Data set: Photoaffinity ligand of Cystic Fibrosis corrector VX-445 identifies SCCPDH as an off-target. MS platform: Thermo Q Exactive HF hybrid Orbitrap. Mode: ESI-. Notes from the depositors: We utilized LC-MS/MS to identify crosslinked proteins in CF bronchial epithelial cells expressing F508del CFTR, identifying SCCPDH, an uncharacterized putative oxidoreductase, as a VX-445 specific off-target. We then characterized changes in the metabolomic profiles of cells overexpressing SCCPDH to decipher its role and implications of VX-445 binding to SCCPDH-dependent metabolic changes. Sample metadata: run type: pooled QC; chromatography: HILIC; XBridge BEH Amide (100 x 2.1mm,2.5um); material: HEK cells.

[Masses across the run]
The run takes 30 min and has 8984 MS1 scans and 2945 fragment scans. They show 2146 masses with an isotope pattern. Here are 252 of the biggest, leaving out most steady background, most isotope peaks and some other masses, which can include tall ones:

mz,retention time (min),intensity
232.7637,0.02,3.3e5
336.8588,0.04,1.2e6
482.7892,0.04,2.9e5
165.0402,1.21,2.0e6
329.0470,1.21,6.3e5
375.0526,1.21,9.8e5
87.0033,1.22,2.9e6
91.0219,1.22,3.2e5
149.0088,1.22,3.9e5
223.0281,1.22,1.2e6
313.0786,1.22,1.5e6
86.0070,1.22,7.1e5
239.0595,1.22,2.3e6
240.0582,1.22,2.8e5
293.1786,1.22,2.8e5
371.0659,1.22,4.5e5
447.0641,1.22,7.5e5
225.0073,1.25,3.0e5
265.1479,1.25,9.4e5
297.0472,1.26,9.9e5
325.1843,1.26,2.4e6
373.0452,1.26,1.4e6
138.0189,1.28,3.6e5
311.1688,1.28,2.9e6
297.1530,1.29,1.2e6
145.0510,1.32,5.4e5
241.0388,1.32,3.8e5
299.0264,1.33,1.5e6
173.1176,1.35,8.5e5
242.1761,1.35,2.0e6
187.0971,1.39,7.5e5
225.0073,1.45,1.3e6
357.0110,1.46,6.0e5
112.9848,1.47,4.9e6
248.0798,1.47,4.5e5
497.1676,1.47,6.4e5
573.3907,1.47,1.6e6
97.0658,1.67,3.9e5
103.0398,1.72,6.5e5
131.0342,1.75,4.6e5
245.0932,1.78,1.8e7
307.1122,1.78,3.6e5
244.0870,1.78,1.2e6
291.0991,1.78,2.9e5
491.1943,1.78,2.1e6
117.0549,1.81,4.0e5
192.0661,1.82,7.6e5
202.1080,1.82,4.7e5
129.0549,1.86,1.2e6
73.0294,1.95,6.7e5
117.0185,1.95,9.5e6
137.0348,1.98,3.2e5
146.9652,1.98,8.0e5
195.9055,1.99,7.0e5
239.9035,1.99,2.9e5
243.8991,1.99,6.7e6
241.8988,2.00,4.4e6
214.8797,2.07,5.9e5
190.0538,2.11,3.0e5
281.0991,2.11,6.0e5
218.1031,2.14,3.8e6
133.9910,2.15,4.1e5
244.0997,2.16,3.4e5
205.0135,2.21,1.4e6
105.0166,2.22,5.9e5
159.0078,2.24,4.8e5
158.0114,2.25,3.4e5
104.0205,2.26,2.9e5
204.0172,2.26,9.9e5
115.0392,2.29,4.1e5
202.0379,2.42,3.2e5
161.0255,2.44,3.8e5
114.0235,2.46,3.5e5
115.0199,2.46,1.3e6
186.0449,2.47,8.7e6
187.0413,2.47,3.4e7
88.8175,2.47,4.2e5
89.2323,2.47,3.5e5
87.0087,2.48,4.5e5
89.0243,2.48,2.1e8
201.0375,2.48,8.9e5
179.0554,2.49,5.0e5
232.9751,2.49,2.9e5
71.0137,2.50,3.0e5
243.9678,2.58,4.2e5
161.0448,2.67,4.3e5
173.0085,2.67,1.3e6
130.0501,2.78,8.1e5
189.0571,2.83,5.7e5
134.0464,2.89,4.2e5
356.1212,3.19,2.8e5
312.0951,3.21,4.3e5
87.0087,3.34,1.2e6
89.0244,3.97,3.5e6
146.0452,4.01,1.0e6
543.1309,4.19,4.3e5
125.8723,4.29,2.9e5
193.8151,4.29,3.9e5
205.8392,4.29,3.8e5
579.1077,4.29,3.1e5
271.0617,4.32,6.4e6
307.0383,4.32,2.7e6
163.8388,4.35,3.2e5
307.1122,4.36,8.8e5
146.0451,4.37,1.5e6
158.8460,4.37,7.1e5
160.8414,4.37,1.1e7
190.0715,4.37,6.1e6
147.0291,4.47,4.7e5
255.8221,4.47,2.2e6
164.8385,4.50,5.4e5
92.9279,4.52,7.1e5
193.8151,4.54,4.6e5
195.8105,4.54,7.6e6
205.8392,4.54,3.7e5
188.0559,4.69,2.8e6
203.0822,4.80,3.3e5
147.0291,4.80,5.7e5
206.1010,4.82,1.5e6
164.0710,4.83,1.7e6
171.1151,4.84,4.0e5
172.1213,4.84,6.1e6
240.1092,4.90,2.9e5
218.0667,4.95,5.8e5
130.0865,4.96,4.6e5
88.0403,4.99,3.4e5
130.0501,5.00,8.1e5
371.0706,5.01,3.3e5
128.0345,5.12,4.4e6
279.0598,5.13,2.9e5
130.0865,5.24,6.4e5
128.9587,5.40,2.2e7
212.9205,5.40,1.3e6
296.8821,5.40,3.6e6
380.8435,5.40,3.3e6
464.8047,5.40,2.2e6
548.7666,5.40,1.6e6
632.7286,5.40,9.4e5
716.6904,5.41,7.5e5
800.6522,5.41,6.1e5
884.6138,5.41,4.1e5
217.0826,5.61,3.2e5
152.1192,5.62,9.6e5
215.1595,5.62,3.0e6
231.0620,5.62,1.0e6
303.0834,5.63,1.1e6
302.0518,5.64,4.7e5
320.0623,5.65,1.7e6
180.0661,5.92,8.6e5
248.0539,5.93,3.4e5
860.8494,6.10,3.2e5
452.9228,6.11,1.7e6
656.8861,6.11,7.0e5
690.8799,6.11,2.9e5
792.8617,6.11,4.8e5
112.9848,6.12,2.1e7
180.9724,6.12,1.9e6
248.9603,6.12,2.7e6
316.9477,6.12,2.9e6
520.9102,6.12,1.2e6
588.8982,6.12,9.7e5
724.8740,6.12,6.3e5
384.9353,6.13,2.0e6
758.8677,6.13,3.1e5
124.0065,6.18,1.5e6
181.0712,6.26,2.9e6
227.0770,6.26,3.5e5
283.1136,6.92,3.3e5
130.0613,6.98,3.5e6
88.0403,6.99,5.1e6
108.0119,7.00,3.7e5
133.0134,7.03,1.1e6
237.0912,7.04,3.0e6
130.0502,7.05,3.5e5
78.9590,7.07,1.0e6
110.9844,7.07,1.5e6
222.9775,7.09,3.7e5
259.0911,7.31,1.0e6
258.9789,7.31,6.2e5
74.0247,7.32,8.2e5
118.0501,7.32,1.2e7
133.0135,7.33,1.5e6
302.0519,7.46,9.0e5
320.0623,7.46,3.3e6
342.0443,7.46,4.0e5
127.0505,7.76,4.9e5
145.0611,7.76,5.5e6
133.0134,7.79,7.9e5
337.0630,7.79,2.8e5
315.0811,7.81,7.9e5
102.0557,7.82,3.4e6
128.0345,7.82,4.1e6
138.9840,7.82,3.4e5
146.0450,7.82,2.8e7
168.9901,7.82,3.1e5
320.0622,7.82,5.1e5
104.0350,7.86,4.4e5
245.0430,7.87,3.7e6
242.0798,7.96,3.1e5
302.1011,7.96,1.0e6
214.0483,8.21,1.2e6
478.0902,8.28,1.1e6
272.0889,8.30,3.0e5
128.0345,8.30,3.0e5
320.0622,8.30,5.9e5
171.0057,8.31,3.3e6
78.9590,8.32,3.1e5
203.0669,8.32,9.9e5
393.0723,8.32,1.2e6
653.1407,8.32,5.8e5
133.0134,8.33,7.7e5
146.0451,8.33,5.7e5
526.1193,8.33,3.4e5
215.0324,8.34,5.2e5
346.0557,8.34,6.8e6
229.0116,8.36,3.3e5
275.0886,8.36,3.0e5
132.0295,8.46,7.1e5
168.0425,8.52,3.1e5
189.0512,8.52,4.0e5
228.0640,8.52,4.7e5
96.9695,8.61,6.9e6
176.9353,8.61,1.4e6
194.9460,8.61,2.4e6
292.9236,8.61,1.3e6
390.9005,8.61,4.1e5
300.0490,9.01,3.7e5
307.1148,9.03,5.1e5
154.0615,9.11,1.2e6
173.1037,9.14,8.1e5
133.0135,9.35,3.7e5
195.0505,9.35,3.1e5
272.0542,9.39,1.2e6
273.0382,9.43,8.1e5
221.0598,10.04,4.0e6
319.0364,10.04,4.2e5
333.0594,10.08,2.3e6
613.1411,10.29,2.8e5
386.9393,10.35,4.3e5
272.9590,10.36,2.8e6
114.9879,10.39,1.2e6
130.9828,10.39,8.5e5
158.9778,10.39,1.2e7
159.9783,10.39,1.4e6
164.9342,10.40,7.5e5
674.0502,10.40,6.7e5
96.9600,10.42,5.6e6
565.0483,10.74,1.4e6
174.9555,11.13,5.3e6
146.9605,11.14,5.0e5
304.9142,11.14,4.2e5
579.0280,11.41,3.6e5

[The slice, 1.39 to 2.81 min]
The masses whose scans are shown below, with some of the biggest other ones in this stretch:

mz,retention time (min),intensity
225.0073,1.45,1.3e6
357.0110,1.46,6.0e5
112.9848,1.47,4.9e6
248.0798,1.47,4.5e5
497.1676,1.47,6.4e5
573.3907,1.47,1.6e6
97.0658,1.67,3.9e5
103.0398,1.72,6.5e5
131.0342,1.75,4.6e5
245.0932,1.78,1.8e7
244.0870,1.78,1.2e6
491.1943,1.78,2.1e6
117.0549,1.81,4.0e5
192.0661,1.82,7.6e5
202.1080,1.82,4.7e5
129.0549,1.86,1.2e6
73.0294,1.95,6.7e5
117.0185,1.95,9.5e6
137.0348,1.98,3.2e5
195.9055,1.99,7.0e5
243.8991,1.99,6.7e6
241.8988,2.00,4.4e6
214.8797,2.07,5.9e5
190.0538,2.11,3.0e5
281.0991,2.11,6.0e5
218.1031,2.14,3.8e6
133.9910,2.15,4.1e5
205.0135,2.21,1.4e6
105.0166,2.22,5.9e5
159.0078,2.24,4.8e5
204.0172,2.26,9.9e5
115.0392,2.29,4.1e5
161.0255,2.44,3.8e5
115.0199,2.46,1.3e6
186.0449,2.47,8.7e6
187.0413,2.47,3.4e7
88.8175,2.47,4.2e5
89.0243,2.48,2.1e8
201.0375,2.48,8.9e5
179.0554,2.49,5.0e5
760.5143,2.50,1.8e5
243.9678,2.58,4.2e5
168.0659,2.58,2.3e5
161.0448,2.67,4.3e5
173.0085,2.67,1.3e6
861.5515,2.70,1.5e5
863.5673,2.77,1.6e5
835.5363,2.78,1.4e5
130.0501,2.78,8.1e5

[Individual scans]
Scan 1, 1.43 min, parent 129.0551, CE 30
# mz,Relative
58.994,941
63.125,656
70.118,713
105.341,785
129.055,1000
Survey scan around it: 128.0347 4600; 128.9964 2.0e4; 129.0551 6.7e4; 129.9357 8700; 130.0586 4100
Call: The ion is C6H9O3-. This scan alone may not settle the call. Some main peaks are unassigned, so the spectrum may be mixed.

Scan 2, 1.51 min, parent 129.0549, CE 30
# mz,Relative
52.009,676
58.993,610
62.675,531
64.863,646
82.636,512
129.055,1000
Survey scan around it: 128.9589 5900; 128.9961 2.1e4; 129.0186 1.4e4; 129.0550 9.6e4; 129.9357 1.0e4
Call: The ion is C6H9O3-. This scan alone may not settle the call. Some main peaks are unassigned, so the spectrum may be mixed.

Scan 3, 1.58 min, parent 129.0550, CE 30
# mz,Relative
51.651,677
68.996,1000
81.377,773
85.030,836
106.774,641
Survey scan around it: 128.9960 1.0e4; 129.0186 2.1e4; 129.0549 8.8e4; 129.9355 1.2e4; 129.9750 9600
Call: Ion formula probably C6H9O3-. This scan alone may not settle the call. Some main peaks are unassigned, so the spectrum may be mixed.

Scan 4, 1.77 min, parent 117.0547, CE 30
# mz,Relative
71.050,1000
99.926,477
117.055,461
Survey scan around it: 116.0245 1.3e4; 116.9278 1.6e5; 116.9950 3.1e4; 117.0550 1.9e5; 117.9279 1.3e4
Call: The ion is C5H9O3-.
Fragment ions: m/z 71.050 C4H7O- loss of CH2O2; m/z 117.055 precursor

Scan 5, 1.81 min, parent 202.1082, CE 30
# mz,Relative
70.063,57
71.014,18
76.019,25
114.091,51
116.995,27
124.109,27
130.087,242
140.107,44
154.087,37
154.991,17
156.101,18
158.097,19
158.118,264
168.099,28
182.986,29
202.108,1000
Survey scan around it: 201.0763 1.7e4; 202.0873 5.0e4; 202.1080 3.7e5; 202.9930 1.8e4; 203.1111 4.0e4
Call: The ion is C9H16NO4-. Likely class: Carboxylic acids and derivatives.
Fragment ions: m/z 71.014 C3H3O2- loss of C6H13NO2; m/z 114.091 C6H12NO- loss of C3H4O3; m/z 130.087 C6H12NO2- loss of C3H4O2; m/z 140.107 C8H14NO- loss of CH2O3; m/z 154.087 C8H12NO2- loss of CH4O2; m/z 158.118 C8H16NO2- loss of CO2; m/z 202.108 precursor

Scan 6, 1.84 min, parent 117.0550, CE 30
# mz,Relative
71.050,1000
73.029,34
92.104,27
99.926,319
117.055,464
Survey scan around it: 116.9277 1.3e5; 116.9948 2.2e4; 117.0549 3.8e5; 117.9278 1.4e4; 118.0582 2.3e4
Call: The ion is C5H9O3-.
Fragment ions: m/z 71.050 C4H7O- loss of CH2O2; m/z 117.055 precursor

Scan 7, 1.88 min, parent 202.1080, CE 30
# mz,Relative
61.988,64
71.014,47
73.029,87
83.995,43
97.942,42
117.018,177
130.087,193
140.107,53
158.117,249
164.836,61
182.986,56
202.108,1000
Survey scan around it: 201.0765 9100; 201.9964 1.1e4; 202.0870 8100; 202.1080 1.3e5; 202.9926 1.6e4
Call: The ion is C9H16NO4-. Likely class: Carboxylic acids and derivatives.
Fragment ions: m/z 71.014 C3H3O2- loss of C6H13NO2; m/z 73.029 C3H5O2- loss of C6H11NO2; m/z 117.018 C4H5O4- loss of C5H11N; m/z 130.087 C6H12NO2- loss of C3H4O2; m/z 140.107 C8H14NO- loss of CH2O3; m/z 158.117 C8H16NO2- loss of CO2; m/z 202.108 precursor

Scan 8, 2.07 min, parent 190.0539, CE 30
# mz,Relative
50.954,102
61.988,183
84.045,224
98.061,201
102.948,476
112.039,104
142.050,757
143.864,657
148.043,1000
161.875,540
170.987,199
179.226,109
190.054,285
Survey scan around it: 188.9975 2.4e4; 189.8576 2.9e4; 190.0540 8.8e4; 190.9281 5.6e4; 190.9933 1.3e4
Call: The ion is C7H12NO3S-. Likely class: Carboxylic acids and derivatives.
Fragment ions: m/z 84.045 C4H6NO- loss of C3H6O2S; m/z 98.061 C5H8NO- loss of C2H4O2S; m/z 112.039 C5H6NO2- loss of C2H6OS; m/z 142.050 C6H8NO3- loss of CH4S; m/z 148.043 C5H10NO2S- loss of C2H2O; m/z 190.054 precursor

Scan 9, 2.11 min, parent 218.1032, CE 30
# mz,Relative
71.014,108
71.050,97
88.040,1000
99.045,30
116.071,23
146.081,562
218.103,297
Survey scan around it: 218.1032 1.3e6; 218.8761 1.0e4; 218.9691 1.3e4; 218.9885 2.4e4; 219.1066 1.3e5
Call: pantothenic acid, C9H17NO5, [M-H]-, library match (level 2). SMILES CC(C)(CO)C(O)C(=O)NCCC(=O)O. Compound class: Organic oxygen compounds > Organooxygen compounds.
Fragment ions: m/z 71.014 C3H3O2- loss of C6H13NO3; m/z 71.050 C4H7O- (*C(C)(C)CO); m/z 88.040 C3H6NO2- loss of C6H10O3; m/z 99.045 C5H7O2- loss of C4H9NO3; m/z 116.071 C5H10NO2- loss of C4H6O3; m/z 146.081 C6H12NO3- (*NC(=O)C(O)C(C)(C)CO); m/z 218.103 precursor

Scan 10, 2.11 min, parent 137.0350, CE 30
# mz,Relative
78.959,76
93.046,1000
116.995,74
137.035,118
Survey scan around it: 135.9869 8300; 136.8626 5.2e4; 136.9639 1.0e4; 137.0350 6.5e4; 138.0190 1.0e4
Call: The ion is C6H5N2O2-.
Fragment ions: m/z 93.046 C5H5N2- loss of CO2; m/z 137.035 precursor

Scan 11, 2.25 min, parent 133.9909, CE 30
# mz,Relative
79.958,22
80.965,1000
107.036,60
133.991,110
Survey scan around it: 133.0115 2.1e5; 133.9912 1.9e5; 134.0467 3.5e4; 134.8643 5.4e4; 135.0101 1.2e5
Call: C3H4NO3S-; most likely C3H5NO3S as [M-H]-. No structure assigned.
Fragment ions: m/z 80.965 HO3S- loss of C3H3N; m/z 133.991 precursor
Structure candidates for C3H5NO3S [M-H]-, most likely first: 2-cyanoethanesulfonic acid, N#CCCS(=O)(=O)O: 0.20; none of these: 0.80

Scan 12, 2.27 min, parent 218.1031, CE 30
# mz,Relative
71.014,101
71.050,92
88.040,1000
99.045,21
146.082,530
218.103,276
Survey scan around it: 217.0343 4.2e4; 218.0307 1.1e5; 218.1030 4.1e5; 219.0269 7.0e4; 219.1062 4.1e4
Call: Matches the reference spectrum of pantothenic acid. Formula C9H17NO5, ion [M-H]-, structure CC(C)(CO)C(O)C(=O)NCCC(=O)O.
Fragment ions: m/z 71.014 C3H3O2- loss of C6H13NO3; m/z 71.050 C4H7O- (*C(C)(C)CO); m/z 88.040 C3H6NO2- loss of C6H10O3; m/z 99.045 C5H7O2- loss of C4H9NO3; m/z 146.082 C6H12NO3- (*NC(=O)C(O)C(C)(C)CO); m/z 218.103 precursor

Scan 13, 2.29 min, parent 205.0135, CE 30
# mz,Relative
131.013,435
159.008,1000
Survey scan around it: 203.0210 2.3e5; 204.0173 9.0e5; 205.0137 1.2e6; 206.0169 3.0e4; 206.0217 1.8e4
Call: Tentative formulas, best first: C4H6N4O4P- 0.29. Mass differences fit CH2O2 to 159.008, C2H2O3 to 131.013.

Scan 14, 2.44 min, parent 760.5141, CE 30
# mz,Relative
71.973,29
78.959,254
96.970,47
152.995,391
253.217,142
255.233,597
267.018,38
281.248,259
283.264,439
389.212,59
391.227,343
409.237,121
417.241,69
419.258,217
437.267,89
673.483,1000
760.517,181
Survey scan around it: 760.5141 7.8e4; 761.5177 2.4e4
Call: Fragments are those of a phosphatidylserine. Mass fits PS 34:1, C40H76NO10P, as [M-H]-. Sum composition; the individual chains are not resolved.
Fragment ions: m/z 78.959 O3P-; m/z 96.970 H2O4P-; m/z 152.995 C3H6O5P-; m/z 253.217 C16H29O2-; m/z 255.233 C16H31O2-; m/z 281.248 C18H33O2-; m/z 283.264 C18H35O2-; m/z 419.258 C21H40O6P-; m/z 437.267 C21H42O7P-; m/z 760.517 precursor

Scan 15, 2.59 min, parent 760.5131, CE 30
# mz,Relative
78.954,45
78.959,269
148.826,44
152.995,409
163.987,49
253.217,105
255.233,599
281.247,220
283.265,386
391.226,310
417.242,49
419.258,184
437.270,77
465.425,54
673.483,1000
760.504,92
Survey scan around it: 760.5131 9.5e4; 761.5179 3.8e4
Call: Lipid: PS 34:1 (C40H76NO10P, [M-H]-).
Fragment ions: m/z 78.959 O3P-; m/z 152.995 C3H6O5P-; m/z 253.217 C16H29O2-; m/z 255.233 C16H31O2-; m/z 281.247 C18H33O2-; m/z 283.265 C18H35O2-; m/z 419.258 C21H40O6P-; m/z 760.504 precursor

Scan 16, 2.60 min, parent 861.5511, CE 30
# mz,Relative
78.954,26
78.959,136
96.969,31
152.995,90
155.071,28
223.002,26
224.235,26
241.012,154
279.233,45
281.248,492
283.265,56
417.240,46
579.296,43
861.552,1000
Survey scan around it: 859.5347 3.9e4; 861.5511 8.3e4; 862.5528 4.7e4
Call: PI 18:1_18:1, C45H83O13P, [M-H]-; phosphatidylinositol by its class-specific fragments.
Fragment ions: m/z 78.959 O3P-; m/z 96.969 H2O4P-; m/z 152.995 C3H6O5P-; m/z 155.071 C8H11O3-; m/z 279.233 C18H31O2-; m/z 281.248 C18H33O2-; m/z 283.265 C18H35O2-; m/z 861.552 precursor

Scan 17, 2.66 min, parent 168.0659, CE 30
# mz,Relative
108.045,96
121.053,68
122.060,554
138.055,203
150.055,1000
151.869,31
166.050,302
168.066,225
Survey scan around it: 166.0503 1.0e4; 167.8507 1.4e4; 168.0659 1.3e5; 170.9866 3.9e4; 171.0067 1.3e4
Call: [M-H]-, C8H11NO3, Cc1ncc(CO)c(CO)c1O, pyridoxine [level 2] A positional isomer or stereoisomer could give the same spectrum.
Fragment ions: m/z 108.045 C6H6NO- loss of C2H4O2; m/z 122.060 C7H8NO- loss of CH2O2; m/z 138.055 C7H8NO2- loss of CH2O; m/z 150.055 C8H8NO2- loss of H2O; m/z 168.066 precursor

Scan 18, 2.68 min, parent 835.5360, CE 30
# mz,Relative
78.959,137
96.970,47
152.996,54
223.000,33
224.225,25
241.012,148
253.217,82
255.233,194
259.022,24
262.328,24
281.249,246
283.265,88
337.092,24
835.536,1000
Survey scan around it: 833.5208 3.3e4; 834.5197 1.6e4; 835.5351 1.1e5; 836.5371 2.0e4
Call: Level 3: PI 34:1 | C43H81O13P | [M-H]-. Sum composition; the individual chains are not resolved.
Fragment ions: m/z 78.959 O3P-; m/z 96.970 H2O4P-; m/z 152.996 C3H6O5P-; m/z 223.000 C6H8O7P-; m/z 253.217 C16H29O2-; m/z 255.233 C16H31O2-; m/z 281.249 C18H33O2-; m/z 283.265 C18H35O2-; m/z 835.536 precursor

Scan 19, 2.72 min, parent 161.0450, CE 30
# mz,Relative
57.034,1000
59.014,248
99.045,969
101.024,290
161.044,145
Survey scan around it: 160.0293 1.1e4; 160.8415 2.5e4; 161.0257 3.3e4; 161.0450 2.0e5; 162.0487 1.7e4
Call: The ion is C6H9O5-.
Fragment ions: m/z 57.034 C3H5O- loss of C3H4O4; m/z 59.014 C2H3O2- loss of C4H6O3; m/z 99.045 C5H7O2- loss of CH2O3; m/z 101.024 C4H5O3- loss of C2H4O2; m/z 161.044 precursor

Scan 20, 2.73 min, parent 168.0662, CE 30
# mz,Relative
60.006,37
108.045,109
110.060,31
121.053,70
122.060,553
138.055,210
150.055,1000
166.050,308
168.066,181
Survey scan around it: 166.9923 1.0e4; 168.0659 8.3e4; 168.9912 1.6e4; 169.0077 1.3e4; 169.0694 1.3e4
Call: [M-H]-, C8H11NO3, Cc1ncc(CO)c(CO)c1O, pyridoxine [level 2].
Fragment ions: m/z 108.045 C6H6NO- loss of C2H4O2; m/z 110.060 C6H8NO- loss of C2H2O2; m/z 122.060 C7H8NO- loss of CH2O2; m/z 138.055 C7H8NO2- loss of CH2O; m/z 150.055 C8H8NO2- loss of H2O; m/z 168.066 precursor

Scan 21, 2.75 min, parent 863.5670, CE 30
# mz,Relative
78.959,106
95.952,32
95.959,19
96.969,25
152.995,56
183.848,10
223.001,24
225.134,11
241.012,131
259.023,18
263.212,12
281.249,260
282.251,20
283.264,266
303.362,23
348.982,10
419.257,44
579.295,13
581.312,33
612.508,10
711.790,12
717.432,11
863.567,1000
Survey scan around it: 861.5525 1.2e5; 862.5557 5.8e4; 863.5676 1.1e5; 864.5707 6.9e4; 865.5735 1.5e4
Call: Level 3: PI 18:0_18:1 | C45H85O13P | [M-H]-.
Fragment ions: m/z 78.959 O3P-; m/z 96.969 H2O4P-; m/z 152.995 C3H6O5P-; m/z 225.134 C9H21O6-; m/z 281.249 C18H33O2-; m/z 283.264 C18H35O2-; m/z 717.432 C37H66O11P- loss of C8H18O2; m/z 863.567 precursor

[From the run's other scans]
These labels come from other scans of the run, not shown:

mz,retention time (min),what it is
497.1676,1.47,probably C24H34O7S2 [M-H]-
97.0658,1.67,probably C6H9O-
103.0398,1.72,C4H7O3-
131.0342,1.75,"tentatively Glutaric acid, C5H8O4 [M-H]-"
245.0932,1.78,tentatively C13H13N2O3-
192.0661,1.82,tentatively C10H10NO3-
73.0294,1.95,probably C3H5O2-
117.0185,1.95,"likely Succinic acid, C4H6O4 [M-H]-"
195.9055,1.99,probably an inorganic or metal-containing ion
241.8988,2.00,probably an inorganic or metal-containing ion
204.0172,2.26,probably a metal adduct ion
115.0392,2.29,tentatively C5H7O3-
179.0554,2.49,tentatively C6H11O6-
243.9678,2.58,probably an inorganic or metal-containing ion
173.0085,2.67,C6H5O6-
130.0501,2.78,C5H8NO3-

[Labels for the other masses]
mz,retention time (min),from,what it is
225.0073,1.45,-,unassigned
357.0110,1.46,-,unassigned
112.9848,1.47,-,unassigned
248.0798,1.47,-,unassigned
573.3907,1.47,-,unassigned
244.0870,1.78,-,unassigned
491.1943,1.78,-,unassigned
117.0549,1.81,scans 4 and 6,C5H9O3-
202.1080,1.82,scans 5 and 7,C9H16NO4-
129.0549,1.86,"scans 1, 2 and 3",probably C6H9O3- (the spectrum may be mixed)
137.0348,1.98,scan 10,C6H5N2O2-
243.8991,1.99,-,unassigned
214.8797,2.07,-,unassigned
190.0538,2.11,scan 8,C7H12NO3S-
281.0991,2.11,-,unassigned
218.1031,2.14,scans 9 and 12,"putatively pantothenic acid, C9H17NO5 [M-H]-"
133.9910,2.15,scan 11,probably C3H5NO3S [M-H]-
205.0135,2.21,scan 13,unassigned
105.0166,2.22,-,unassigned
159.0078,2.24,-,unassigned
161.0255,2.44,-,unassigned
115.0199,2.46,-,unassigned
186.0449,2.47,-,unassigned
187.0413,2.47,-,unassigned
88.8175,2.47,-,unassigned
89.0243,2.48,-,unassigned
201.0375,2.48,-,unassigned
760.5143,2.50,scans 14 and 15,"PS 34:1, C40H76NO10P [M-H]-"
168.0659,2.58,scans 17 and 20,"putatively pyridoxine, C8H11NO3 [M-H]-"
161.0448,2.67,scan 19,C6H9O5-
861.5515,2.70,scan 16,"PI 18:1_18:1, C45H83O13P [M-H]-"
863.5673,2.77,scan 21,"PI 18:0_18:1, C45H85O13P [M-H]-"
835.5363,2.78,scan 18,"PI 34:1, C43H81O13P [M-H]-"